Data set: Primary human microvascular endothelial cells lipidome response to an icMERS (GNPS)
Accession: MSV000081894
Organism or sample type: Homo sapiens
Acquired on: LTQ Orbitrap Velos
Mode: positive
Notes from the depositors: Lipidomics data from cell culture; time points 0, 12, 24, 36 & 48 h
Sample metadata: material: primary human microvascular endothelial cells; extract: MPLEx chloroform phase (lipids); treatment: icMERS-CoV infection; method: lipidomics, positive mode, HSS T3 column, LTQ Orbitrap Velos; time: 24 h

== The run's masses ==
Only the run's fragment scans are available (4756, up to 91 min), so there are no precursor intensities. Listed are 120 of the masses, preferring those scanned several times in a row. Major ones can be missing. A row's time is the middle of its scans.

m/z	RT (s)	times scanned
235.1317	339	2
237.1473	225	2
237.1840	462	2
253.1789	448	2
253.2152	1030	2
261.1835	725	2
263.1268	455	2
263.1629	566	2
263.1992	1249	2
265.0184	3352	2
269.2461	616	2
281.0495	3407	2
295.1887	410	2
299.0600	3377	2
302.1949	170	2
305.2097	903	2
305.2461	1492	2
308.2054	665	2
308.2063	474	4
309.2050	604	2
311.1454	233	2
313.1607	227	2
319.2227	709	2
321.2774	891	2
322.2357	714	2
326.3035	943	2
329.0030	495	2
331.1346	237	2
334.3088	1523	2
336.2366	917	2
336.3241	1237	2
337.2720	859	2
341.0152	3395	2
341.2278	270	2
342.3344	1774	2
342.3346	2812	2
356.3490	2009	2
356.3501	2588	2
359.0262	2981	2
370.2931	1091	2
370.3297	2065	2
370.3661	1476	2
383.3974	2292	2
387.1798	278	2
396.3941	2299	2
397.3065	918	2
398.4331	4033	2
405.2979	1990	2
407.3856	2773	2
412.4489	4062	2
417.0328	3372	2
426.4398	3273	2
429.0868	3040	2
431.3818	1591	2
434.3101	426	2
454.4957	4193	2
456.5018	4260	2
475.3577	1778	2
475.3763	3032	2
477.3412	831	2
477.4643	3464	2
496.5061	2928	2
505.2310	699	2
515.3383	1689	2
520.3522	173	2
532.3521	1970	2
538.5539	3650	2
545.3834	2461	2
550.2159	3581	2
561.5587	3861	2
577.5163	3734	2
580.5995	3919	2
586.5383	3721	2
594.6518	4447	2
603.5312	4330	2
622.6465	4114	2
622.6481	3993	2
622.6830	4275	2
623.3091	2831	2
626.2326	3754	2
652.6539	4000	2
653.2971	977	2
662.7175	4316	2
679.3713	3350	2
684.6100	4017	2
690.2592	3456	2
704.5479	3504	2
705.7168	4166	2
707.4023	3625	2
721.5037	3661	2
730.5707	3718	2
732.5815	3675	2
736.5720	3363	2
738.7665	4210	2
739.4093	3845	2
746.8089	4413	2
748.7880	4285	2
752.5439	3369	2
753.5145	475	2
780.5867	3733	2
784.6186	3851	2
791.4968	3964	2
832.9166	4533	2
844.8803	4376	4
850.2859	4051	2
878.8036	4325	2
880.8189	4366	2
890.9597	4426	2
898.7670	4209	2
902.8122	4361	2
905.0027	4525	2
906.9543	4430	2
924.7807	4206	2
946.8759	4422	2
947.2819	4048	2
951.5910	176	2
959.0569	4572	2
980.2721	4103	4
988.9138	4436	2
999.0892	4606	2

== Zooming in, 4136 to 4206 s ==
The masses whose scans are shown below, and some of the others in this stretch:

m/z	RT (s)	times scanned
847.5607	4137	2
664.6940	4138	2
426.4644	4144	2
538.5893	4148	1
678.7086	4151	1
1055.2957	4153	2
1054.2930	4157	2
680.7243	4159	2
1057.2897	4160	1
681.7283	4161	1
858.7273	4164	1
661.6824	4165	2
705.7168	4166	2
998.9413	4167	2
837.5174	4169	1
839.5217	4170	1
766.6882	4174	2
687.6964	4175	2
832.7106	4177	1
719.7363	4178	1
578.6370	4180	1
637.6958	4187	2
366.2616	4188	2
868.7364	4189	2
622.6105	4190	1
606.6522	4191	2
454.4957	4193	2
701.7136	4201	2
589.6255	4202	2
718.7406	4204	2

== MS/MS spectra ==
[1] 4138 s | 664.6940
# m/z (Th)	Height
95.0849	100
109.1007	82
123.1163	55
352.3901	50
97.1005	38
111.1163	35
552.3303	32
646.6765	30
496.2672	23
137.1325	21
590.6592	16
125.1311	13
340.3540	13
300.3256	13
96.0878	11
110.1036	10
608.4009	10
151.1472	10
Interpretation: Composition C44H90NO2+; not identified further.
Peaks:
  95.0849: C7H11+
  97.1005: C7H13+
  109.1007: C8H13+
  111.1163: C8H15+
  123.1163: C9H15+
  125.1311: C9H17+
  137.1325: C10H17+
  151.1472: C11H19+
  300.3256: C19H42NO+
  590.6592: C41H84N+ loss of C3H6O2

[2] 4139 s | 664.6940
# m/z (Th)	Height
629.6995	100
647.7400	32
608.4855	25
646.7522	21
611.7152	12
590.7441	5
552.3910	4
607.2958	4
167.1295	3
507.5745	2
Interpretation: Composition C44H90NO2+; not identified further. A better scan would help confirm this. Much of the strong signal is not assigned to this ion.

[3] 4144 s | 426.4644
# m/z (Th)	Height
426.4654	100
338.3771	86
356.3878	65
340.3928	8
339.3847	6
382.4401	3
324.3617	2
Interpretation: Composition C28H60NO+; not identified further.
Peaks:
  338.3771: C23H48N+ loss of C5H12O
  340.3928: C23H50N+ loss of C5H10O
  356.3878: C23H50NO+ loss of C5H10
  426.4654: precursor

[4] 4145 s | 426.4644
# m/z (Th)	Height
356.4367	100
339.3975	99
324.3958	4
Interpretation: Ion formula probably C28H60NO+.

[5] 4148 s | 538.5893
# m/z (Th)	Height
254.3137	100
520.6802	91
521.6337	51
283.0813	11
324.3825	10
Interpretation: Reads as inorganic or metal-containing ion. A better scan would help confirm this.

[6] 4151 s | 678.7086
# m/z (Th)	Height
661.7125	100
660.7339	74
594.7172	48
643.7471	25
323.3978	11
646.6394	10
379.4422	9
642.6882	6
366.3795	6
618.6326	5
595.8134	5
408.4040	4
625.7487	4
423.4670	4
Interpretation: Reads as inorganic or metal-containing ion. A better scan would help confirm this.

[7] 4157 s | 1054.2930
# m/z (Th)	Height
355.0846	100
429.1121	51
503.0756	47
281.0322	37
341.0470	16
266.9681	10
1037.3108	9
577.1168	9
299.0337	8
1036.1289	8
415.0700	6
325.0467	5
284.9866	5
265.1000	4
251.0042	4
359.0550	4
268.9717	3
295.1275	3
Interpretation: Reads as siloxane background ion. A better scan would help confirm this.

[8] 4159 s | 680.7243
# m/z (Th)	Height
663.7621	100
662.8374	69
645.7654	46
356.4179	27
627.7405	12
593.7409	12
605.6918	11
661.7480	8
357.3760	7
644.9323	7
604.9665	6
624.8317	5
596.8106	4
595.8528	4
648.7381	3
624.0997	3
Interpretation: Reads as inorganic or metal-containing ion.

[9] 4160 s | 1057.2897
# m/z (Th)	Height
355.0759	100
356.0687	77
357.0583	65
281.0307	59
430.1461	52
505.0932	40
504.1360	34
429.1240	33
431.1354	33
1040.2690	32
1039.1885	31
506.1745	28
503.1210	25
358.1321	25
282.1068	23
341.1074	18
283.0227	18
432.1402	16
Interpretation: Reads as siloxane background ion. A better scan would help confirm this.

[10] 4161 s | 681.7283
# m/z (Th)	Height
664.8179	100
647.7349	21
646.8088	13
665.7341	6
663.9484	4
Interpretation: Reads as inorganic or metal-containing ion.

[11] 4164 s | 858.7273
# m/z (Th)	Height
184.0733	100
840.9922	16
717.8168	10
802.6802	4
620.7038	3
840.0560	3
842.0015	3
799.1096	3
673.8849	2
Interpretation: [M+H]+ of PC O-42:1, C50H100NO7P (rule-based lipid annotation). Sum composition; the individual chains are not resolved.
Peaks:
  184.0733: C5H15NO4P+

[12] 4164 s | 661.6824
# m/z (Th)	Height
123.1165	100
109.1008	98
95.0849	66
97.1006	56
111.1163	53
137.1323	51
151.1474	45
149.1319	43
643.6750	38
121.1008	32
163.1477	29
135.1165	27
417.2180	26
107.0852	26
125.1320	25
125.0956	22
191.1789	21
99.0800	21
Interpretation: Best formula C45H88O2 as [M+H]+; not identified further.
Peaks:
  95.0849: C7H11+
  97.1006: C7H13+
  99.0800: C6H11O+
  107.0852: C8H11+
  109.1008: C8H13+
  111.1163: C8H15+
  121.1008: C9H13+
  123.1165: C9H15+
  125.0956: C8H13O+
  125.1320: C9H17+
  135.1165: C10H15+
  137.1323: C10H17+
  149.1319: C11H17+
  151.1474: C11H19+
  163.1477: C12H19+
  191.1789: C14H23+
  643.6750: C45H87O+ loss of H2O

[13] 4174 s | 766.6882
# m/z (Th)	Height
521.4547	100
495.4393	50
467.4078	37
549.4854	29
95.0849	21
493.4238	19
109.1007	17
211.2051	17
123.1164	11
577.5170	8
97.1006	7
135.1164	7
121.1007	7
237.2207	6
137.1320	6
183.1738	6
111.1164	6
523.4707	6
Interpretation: triacylglycerol; TG 44:1; C47H88O6; [M+NH4]+.
Peaks:
  95.0849: C7H11+
  97.1006: C7H13+
  109.1007: C8H13+
  111.1164: C8H15+
  121.1007: C9H13+
  123.1164: C9H15+
  135.1164: C10H15+
  137.1320: C10H17+
  183.1738: C12H23O+
  211.2051: C14H27O+
  237.2207: C16H29O+
  467.4078: C29H55O4+
  493.4238: C31H57O4+
  495.4393: C31H59O4+
  521.4547: C33H61O4+
  523.4707: C33H63O4+
  549.4854: C35H65O4+
  577.5170: C37H69O4+ loss of C10H23NO2

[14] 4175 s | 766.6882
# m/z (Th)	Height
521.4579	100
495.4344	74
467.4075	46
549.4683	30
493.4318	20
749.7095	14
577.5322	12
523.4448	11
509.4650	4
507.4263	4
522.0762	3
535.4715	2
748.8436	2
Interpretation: Level 3: TG 44:1 | C47H88O6 | [M+NH4]+.
Peaks:
  467.4075: C29H55O4+

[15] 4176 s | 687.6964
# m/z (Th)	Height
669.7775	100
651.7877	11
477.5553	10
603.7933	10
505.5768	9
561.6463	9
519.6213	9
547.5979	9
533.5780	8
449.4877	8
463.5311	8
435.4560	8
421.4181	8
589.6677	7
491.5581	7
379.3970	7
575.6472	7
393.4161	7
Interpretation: Reads as inorganic or metal-containing ion.

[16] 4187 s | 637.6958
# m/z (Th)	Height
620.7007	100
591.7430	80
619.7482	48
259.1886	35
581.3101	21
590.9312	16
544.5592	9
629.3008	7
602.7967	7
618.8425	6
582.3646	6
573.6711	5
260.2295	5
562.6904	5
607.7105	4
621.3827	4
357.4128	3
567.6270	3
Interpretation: Reads as inorganic or metal-containing ion.

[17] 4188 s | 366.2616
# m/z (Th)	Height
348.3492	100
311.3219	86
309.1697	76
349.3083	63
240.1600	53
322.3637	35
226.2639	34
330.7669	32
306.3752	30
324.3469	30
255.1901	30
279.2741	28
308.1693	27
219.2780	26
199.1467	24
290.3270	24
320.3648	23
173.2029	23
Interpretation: Ion formula probably C21H36NO4+.

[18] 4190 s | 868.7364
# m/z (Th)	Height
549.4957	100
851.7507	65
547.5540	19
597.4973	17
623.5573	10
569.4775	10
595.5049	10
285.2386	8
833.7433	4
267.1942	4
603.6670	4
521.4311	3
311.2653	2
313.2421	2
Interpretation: Ion formula probably C55H98NO6+.

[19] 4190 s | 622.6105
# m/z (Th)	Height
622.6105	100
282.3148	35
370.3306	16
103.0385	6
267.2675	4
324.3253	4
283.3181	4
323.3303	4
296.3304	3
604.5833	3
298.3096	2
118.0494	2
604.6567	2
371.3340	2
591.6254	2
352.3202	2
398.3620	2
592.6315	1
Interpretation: Ion formula probably C40H80NO3+. A better scan would help confirm this.
Peaks:
  103.0385: C4H7O3+
  118.0494: C4H8NO3+
  267.2675: C18H35O+
  282.3148: C19H40N+
  296.3304: C20H42N+
  298.3096: C19H40NO+
  323.3303: C22H43O+
  324.3253: C21H42NO+
  352.3202: C22H42NO2+
  370.3306: C22H44NO3+
  398.3620: C24H48NO3+
  622.6105: precursor

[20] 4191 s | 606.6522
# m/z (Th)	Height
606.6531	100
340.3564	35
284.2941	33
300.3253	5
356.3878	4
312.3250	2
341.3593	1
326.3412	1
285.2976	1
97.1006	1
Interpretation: Ion formula probably C41H84NO+.
Peaks:
  284.2941: C18H38NO+
  300.3253: C19H42NO+
  312.3250: C20H42NO+
  340.3564: C22H46NO+
  356.3878: C23H50NO+
  606.6531: precursor
Ranked candidates for C41H83NO [M+H]+:
  CCCCCCCCCCCCCCCCCCCCCC(=O)NCCCCCCCCCCCCCCCCCCC (in silico), p=0.07
  CCCCCCCCCCCCCCCCCCCCCCCNC(=O)CCCCCCCCCCCCCCCCC (in silico), p=0.05
  none of these, p=0.88

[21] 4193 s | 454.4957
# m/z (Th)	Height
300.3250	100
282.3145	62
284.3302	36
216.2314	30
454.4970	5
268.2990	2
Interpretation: C30H64NO+; most likely C30H64NO as [M]+. No structure assigned.
Peaks:
  216.2314: C13H30NO+
  282.3145: C19H40N+ loss of C11H24O
  284.3302: C19H42N+ loss of C11H22O
  300.3250: C19H42NO+ loss of C11H22
  454.4970: precursor

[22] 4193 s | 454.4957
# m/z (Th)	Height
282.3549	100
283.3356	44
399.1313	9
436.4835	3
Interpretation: Ion formula probably C30H64NO+. Much of the strong signal is not assigned to this ion.

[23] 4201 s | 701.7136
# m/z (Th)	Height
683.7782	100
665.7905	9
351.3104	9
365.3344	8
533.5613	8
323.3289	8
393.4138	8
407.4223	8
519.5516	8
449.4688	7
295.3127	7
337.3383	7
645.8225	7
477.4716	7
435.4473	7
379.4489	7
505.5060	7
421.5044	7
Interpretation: Ion formula probably C48H93O2+. A better scan would help confirm this. Much of the strong signal is not assigned to this ion.

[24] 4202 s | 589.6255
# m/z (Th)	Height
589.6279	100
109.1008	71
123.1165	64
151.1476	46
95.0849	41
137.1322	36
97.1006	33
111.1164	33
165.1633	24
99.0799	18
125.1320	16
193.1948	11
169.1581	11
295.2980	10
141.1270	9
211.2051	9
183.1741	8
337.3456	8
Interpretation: Ion formula probably C41H81O+.
Peaks:
  95.0849: C7H11+
  97.1006: C7H13+
  99.0799: C6H11O+
  109.1008: C8H13+
  111.1164: C8H15+
  123.1165: C9H15+
  125.1320: C9H17+
  137.1322: C10H17+
  141.1270: C9H17O+
  151.1476: C11H19+
  165.1633: C12H21+
  169.1581: C11H21O+
  183.1741: C12H23O+
  193.1948: C14H25+
  211.2051: C14H27O+
  295.2980: C20H39O+
  337.3456: C23H45O+
  589.6279: precursor

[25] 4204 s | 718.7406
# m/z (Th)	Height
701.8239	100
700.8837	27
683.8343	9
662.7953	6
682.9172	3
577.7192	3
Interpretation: Ion formula probably C48H96NO2+. A better scan would help confirm this. Much of the strong signal is not assigned to this ion.

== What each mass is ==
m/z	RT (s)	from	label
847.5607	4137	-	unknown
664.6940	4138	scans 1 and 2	C44H90NO2+
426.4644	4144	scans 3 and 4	C28H60NO+
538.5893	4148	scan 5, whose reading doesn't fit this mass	unknown
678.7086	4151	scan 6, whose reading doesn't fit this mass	unknown
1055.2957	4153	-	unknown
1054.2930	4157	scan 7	probably a siloxane background ion
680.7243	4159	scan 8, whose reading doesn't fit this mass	unknown
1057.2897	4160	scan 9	probably a siloxane background ion
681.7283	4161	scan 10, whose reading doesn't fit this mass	unknown
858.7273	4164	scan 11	PC O-42:1, C50H100NO7P [M+H]+
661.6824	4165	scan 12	probably C45H88O2 [M+H]+
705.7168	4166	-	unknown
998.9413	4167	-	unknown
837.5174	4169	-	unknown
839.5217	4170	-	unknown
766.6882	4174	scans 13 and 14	TG 44:1, C47H88O6 [M+NH4]+
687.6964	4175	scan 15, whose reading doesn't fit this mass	unknown
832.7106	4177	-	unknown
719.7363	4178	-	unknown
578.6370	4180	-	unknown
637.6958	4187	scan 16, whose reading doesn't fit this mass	unknown
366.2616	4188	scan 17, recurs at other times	tentatively C21H36NO4+ (perhaps background, or a peak's tail)
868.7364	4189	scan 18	tentatively C55H98NO6+
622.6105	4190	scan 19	tentatively C40H80NO3+
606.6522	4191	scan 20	tentatively C41H84NO+
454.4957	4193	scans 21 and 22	probably C30H64NO [M]+
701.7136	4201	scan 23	tentatively C48H93O2+ (the spectrum may be mixed)
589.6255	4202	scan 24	tentatively C41H81O+
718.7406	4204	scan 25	tentatively C48H96NO2+ (the spectrum may be mixed)